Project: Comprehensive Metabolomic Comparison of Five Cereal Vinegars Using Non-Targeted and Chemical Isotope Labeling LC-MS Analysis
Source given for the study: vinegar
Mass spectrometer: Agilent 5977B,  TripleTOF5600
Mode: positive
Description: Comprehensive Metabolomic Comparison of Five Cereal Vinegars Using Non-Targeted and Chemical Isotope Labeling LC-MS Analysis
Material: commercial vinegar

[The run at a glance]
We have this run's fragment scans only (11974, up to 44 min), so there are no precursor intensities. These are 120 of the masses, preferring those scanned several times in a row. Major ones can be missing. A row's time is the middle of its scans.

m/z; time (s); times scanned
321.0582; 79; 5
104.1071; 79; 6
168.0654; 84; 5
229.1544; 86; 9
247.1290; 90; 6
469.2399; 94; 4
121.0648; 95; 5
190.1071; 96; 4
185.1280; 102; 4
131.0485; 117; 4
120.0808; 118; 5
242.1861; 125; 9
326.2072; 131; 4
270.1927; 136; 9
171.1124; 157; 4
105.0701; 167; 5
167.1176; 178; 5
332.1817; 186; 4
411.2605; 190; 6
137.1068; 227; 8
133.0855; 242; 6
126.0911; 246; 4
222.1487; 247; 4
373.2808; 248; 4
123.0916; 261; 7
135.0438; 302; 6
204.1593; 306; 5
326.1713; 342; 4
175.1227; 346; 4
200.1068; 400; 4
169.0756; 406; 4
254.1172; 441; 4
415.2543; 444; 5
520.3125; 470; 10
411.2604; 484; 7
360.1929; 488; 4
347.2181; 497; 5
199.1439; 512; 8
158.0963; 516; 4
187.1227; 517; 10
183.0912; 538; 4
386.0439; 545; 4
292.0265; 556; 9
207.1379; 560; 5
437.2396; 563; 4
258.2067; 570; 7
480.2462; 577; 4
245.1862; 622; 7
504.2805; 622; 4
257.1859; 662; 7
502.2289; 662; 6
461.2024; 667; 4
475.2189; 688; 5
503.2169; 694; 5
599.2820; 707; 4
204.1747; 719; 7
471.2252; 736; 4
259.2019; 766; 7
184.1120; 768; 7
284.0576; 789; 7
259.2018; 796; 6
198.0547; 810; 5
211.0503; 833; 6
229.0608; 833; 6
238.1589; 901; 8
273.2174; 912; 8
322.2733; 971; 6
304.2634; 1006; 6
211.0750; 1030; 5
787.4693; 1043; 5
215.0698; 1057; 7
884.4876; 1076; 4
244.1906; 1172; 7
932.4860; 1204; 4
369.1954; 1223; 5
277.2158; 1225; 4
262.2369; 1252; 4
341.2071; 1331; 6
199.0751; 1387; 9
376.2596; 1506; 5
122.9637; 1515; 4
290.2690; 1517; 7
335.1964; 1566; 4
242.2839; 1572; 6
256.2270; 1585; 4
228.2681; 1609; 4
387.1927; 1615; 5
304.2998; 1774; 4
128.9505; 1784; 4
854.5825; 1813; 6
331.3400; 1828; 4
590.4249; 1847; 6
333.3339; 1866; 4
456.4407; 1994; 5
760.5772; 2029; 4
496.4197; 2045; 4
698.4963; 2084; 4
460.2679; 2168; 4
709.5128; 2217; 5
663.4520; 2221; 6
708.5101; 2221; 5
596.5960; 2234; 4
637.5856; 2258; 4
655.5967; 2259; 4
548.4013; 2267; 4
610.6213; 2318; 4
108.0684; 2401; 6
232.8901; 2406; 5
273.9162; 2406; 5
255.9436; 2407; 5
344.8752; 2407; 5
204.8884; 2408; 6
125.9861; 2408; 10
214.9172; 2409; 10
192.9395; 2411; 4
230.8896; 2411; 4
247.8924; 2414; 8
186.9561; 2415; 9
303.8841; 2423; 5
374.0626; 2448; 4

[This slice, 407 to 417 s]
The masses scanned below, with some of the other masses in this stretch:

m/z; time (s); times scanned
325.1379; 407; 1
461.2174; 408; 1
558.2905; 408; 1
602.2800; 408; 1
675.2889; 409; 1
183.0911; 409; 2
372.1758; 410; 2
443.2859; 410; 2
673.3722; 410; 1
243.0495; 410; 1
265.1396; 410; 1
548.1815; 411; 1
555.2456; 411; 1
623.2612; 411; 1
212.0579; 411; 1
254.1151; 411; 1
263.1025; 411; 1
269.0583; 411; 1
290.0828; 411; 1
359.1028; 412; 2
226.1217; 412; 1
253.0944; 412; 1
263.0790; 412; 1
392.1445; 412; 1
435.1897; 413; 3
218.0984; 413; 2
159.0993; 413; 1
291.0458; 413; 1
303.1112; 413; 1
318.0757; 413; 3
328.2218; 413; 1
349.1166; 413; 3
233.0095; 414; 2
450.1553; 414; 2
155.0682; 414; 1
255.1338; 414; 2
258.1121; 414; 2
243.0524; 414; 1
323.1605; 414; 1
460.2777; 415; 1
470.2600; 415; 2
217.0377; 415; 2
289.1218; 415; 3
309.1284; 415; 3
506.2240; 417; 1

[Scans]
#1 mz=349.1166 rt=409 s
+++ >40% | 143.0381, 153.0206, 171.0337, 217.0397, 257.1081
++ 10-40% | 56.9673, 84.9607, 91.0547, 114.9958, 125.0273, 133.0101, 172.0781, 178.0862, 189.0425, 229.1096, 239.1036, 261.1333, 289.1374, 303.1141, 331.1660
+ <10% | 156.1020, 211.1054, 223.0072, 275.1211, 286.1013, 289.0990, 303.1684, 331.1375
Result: Tentative composition C15H22KN2O5+. This ion alone may not settle the call.

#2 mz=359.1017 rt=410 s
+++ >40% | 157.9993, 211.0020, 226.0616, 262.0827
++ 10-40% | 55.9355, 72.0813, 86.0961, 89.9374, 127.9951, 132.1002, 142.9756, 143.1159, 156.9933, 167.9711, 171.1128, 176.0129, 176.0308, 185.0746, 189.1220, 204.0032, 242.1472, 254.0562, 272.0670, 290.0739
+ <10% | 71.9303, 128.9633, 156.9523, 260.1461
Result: Likely iron adduct ion: FeC14H25NO6+.

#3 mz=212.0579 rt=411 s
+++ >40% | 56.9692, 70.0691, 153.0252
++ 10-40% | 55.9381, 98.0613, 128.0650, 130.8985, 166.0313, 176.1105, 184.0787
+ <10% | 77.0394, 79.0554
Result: Fragments with one fitting formula: 98.0613 C5H8NO+, 79.0554 C6H7+, 77.0394 C6H5+. Formula: undetermined. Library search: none.

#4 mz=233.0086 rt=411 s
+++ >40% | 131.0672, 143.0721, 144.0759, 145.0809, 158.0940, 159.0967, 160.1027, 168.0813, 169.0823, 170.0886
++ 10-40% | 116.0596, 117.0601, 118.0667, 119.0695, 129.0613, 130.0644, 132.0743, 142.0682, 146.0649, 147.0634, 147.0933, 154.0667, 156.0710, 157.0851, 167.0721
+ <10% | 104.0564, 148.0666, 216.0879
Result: Formula: undetermined. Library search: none.

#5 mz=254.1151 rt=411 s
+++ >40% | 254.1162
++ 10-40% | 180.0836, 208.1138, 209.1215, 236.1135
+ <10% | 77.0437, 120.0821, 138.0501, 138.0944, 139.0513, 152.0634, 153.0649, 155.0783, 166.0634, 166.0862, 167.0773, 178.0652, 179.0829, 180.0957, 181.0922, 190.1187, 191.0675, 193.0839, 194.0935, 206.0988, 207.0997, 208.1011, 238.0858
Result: Losses from the precursor: C2H5NO2 to 179.0829. Fragments with one fitting formula: 120.0821 C8H10N+. Formula: undetermined. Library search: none.

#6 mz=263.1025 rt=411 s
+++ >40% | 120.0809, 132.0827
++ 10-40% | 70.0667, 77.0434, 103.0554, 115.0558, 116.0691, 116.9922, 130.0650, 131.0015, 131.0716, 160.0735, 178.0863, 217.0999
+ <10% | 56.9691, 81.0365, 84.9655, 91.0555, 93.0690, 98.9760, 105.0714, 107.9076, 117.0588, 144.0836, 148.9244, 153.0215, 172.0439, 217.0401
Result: C13H15N2O4+; most likely C13H14N2O4 as [M+H]+. No structure assigned.

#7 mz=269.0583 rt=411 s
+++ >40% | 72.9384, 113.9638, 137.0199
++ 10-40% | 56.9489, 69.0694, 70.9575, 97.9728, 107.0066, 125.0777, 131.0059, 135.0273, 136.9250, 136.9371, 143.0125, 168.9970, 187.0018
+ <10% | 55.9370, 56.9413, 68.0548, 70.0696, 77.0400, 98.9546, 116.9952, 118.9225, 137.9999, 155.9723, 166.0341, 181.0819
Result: Losses from the precursor: C6H10O5 to 107.0066. Fragments with one fitting formula: 69.0694 C5H9+. Formula: undetermined. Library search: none.

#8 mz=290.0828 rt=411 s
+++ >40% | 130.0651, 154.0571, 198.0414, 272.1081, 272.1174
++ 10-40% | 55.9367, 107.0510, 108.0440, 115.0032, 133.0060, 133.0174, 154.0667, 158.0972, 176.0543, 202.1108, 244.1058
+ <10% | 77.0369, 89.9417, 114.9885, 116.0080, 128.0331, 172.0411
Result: Fragments with one fitting formula: 130.0651 C9H8N+, 115.0032 C4H3O4+. Formula: undetermined. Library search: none.

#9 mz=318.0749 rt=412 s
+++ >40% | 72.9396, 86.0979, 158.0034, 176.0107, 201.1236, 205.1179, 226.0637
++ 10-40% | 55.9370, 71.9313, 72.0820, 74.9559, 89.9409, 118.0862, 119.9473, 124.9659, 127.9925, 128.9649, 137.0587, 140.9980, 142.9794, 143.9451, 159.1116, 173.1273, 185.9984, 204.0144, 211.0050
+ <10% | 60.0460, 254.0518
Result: Fragments with one fitting formula: 118.0862 C5H12NO2+, 72.0820 C4H10N+. Formula: undetermined. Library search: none.

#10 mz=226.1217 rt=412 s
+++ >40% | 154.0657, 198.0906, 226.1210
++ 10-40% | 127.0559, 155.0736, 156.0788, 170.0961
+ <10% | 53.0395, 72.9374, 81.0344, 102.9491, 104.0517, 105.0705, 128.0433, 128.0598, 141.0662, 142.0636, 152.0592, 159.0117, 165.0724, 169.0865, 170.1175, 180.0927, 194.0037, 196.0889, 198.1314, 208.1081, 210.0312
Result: Losses from the precursor: C2H4 to 198.0906. Fragments with one fitting formula: 81.0344 C5H5O+. Tentative formulas, best first: C15H16NO+, score 0.95. The first would be C15H15NO as [M+H]+. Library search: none.

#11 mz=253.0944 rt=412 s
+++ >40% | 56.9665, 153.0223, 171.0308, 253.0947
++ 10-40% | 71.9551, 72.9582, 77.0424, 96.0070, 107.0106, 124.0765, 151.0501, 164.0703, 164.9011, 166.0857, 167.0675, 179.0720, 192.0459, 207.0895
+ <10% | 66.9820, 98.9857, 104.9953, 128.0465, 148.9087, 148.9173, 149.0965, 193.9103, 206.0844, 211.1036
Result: Losses from the precursor: CH2O2 to 207.0895. Tentatively Tetrahydroharman-3-carboxylic acid, CC1NC(C(=O)O)Cc2c1[nH]c1ccccc21 (C13H14N2O2, [M+Na]+). Class: Harmala alkaloids. This ion alone may not settle the call.

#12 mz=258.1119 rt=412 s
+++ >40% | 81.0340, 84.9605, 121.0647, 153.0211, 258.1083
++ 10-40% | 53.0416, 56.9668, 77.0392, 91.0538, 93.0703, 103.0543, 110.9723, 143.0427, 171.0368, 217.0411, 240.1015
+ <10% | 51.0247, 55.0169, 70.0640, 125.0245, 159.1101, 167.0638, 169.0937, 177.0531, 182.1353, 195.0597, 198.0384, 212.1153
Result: Losses from the precursor: H2O to 240.1015. C15H16NO3+; most likely C15H15NO3 as [M+H]+. No structure assigned.

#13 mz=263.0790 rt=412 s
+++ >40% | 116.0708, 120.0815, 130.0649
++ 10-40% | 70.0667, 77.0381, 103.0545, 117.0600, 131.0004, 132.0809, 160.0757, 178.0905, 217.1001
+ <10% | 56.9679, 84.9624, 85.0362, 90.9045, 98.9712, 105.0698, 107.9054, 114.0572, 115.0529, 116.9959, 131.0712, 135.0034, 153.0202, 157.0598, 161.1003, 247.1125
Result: Fragments with one fitting formula: 132.0809 C9H10N+, 130.0649 C9H8N+, 120.0815 C8H10N+, 116.0708 C5H10NO2+, 103.0545 C8H7+. Tentative formulas, best first: C9H16N2O5P+, score 0.36; C10H16ClN2O4+, score 0.28; C14H12N2NaO2+, score 0.09. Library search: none.

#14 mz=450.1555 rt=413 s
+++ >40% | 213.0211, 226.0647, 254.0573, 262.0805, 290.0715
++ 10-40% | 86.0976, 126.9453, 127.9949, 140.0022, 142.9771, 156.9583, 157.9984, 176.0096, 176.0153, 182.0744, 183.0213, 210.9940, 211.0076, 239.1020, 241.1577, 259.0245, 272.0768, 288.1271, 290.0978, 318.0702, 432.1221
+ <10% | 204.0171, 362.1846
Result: Fragments with one fitting formula: 86.0976 C5H12N+. Tentative formulas, best first: C20H29NNaO7S+, score 0.12. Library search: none.

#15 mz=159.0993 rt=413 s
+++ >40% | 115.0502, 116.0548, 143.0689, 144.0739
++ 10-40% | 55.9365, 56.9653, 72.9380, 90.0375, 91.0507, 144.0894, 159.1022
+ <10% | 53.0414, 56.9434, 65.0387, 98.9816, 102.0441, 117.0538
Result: Fragments with one fitting formula: 117.0538 C5H9O3+, 115.0502 C4H7N2O2+. Formula: undetermined. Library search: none.

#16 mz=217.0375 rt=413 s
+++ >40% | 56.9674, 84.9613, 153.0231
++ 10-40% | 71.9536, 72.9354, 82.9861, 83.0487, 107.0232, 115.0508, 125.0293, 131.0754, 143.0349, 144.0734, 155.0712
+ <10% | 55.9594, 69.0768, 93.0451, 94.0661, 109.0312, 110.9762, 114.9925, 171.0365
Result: Losses from the precursor: CH2O2 + H2O to 153.0231. Formula: undetermined. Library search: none.

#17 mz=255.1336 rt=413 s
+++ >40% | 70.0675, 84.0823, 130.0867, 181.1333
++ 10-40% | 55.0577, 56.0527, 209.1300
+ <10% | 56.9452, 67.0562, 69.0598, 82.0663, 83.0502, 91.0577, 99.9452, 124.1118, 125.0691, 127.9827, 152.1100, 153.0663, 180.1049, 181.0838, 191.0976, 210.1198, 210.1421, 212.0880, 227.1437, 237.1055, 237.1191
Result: Losses from the precursor: CH2O2 to 209.1300, C2H2O3 to 181.1333. Formula: undetermined. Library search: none.

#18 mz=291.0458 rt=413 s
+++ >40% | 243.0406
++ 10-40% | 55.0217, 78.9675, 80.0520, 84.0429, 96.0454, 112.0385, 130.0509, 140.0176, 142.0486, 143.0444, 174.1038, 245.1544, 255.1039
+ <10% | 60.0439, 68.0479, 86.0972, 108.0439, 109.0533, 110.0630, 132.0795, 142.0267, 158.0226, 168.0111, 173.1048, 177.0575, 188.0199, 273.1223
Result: Tentative composition C10H15N2O4S2+.

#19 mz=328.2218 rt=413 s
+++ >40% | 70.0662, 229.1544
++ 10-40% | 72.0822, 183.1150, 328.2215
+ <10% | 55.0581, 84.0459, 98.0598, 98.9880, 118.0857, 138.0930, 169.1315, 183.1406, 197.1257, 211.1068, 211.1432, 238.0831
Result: Fragments with one fitting formula: 118.0857 C5H12NO2+, 70.0662 C4H8N+. Formula: undetermined. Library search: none.

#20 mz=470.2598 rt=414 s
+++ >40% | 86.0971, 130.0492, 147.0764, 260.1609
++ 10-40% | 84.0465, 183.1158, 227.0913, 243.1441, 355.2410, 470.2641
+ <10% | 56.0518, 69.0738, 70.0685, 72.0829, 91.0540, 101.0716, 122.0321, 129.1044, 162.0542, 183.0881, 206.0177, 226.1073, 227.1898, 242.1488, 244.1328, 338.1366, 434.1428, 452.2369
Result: C21H36N5O7+; most likely C21H35N5O7 as [M+H]+. No structure assigned.

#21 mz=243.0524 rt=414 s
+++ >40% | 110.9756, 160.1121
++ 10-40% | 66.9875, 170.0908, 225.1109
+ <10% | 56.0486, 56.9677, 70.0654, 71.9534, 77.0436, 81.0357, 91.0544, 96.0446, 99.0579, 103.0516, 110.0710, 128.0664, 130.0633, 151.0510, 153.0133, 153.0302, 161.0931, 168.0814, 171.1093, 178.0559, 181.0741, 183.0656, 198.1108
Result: Fragments with one fitting formula: 110.0710 C5H8N3+, 91.0544 C7H7+, 56.0486 C3H6N+. Formula: undetermined. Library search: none.

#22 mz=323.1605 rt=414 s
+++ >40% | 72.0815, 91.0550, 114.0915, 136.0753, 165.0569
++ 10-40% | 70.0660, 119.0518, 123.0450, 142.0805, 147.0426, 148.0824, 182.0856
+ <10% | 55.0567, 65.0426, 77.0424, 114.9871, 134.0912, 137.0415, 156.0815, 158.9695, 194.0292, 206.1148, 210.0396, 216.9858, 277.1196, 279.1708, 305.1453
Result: C16H23N2O5+; most likely C16H22N2O5 as [M+H]+. No structure assigned. Class: Carboxylic acids and derivatives.
Possible structures for C16H22N2O5 [M+H]+ (probability):
- CC(=O)NC(C(=O)NC(Cc1ccc(O)cc1)C(=O)O)C(C)C (in silico) (0.12)
- not listed (0.88)

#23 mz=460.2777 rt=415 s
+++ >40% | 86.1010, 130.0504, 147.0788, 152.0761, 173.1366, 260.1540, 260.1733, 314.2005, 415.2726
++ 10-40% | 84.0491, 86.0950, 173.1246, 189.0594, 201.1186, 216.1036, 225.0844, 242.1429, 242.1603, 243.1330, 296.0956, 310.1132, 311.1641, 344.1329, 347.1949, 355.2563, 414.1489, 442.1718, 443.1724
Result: Tentative composition C20H38N5O7+. The call may need more than this one scan.

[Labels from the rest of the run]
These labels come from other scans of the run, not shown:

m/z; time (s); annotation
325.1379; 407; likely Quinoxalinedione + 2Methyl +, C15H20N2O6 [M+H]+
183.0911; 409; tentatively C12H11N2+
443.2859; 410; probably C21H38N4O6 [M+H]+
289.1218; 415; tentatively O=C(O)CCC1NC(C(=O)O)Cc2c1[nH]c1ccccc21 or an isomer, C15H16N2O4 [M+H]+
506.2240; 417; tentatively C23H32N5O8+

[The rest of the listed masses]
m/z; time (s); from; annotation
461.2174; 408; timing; probably [2M+H]+ of the molecule that gives 253.0944 (tentatively Tetrahydroharman-3-carboxylic acid)
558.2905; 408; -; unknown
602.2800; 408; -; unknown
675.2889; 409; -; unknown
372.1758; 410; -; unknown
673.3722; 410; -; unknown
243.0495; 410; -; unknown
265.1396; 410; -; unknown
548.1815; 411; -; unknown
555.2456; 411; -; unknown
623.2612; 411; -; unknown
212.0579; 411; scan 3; unknown
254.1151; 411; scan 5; unknown
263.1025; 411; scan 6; probably C13H14N2O4 [M+H]+
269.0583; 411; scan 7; unknown
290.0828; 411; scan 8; unknown
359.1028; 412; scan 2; probably an iron adduct ion
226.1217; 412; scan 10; unknown
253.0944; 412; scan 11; tentatively Tetrahydroharman-3-carboxylic acid, C13H14N2O2 [M+Na]+
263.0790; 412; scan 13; unknown
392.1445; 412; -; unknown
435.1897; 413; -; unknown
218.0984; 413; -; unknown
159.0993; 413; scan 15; unknown
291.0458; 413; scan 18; tentatively C10H15N2O4S2+
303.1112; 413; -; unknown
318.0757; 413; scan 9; unknown
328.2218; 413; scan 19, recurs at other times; unknown (perhaps background, or a peak's tail)
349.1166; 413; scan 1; tentatively C15H22KN2O5+
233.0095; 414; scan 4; unknown
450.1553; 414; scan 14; unknown
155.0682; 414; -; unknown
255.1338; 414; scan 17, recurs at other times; unknown (perhaps background, or a peak's tail)
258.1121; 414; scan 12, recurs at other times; probably C15H15NO3 [M+H]+ (perhaps background, or a peak's tail)
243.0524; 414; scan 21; unknown
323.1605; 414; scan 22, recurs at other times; probably C16H22N2O5 [M+H]+ (perhaps background, or a peak's tail)
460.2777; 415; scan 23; tentatively C20H38N5O7+
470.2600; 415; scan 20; probably C21H35N5O7 [M+H]+
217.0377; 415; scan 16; unknown
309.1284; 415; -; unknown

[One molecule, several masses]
- At 412 s, 2 masses probably come from one molecule, tentatively Tetrahydroharman-3-carboxylic acid (C13H14N2O2): 253.0944 [M+Na]+ and 461.2174 [2M+H]+.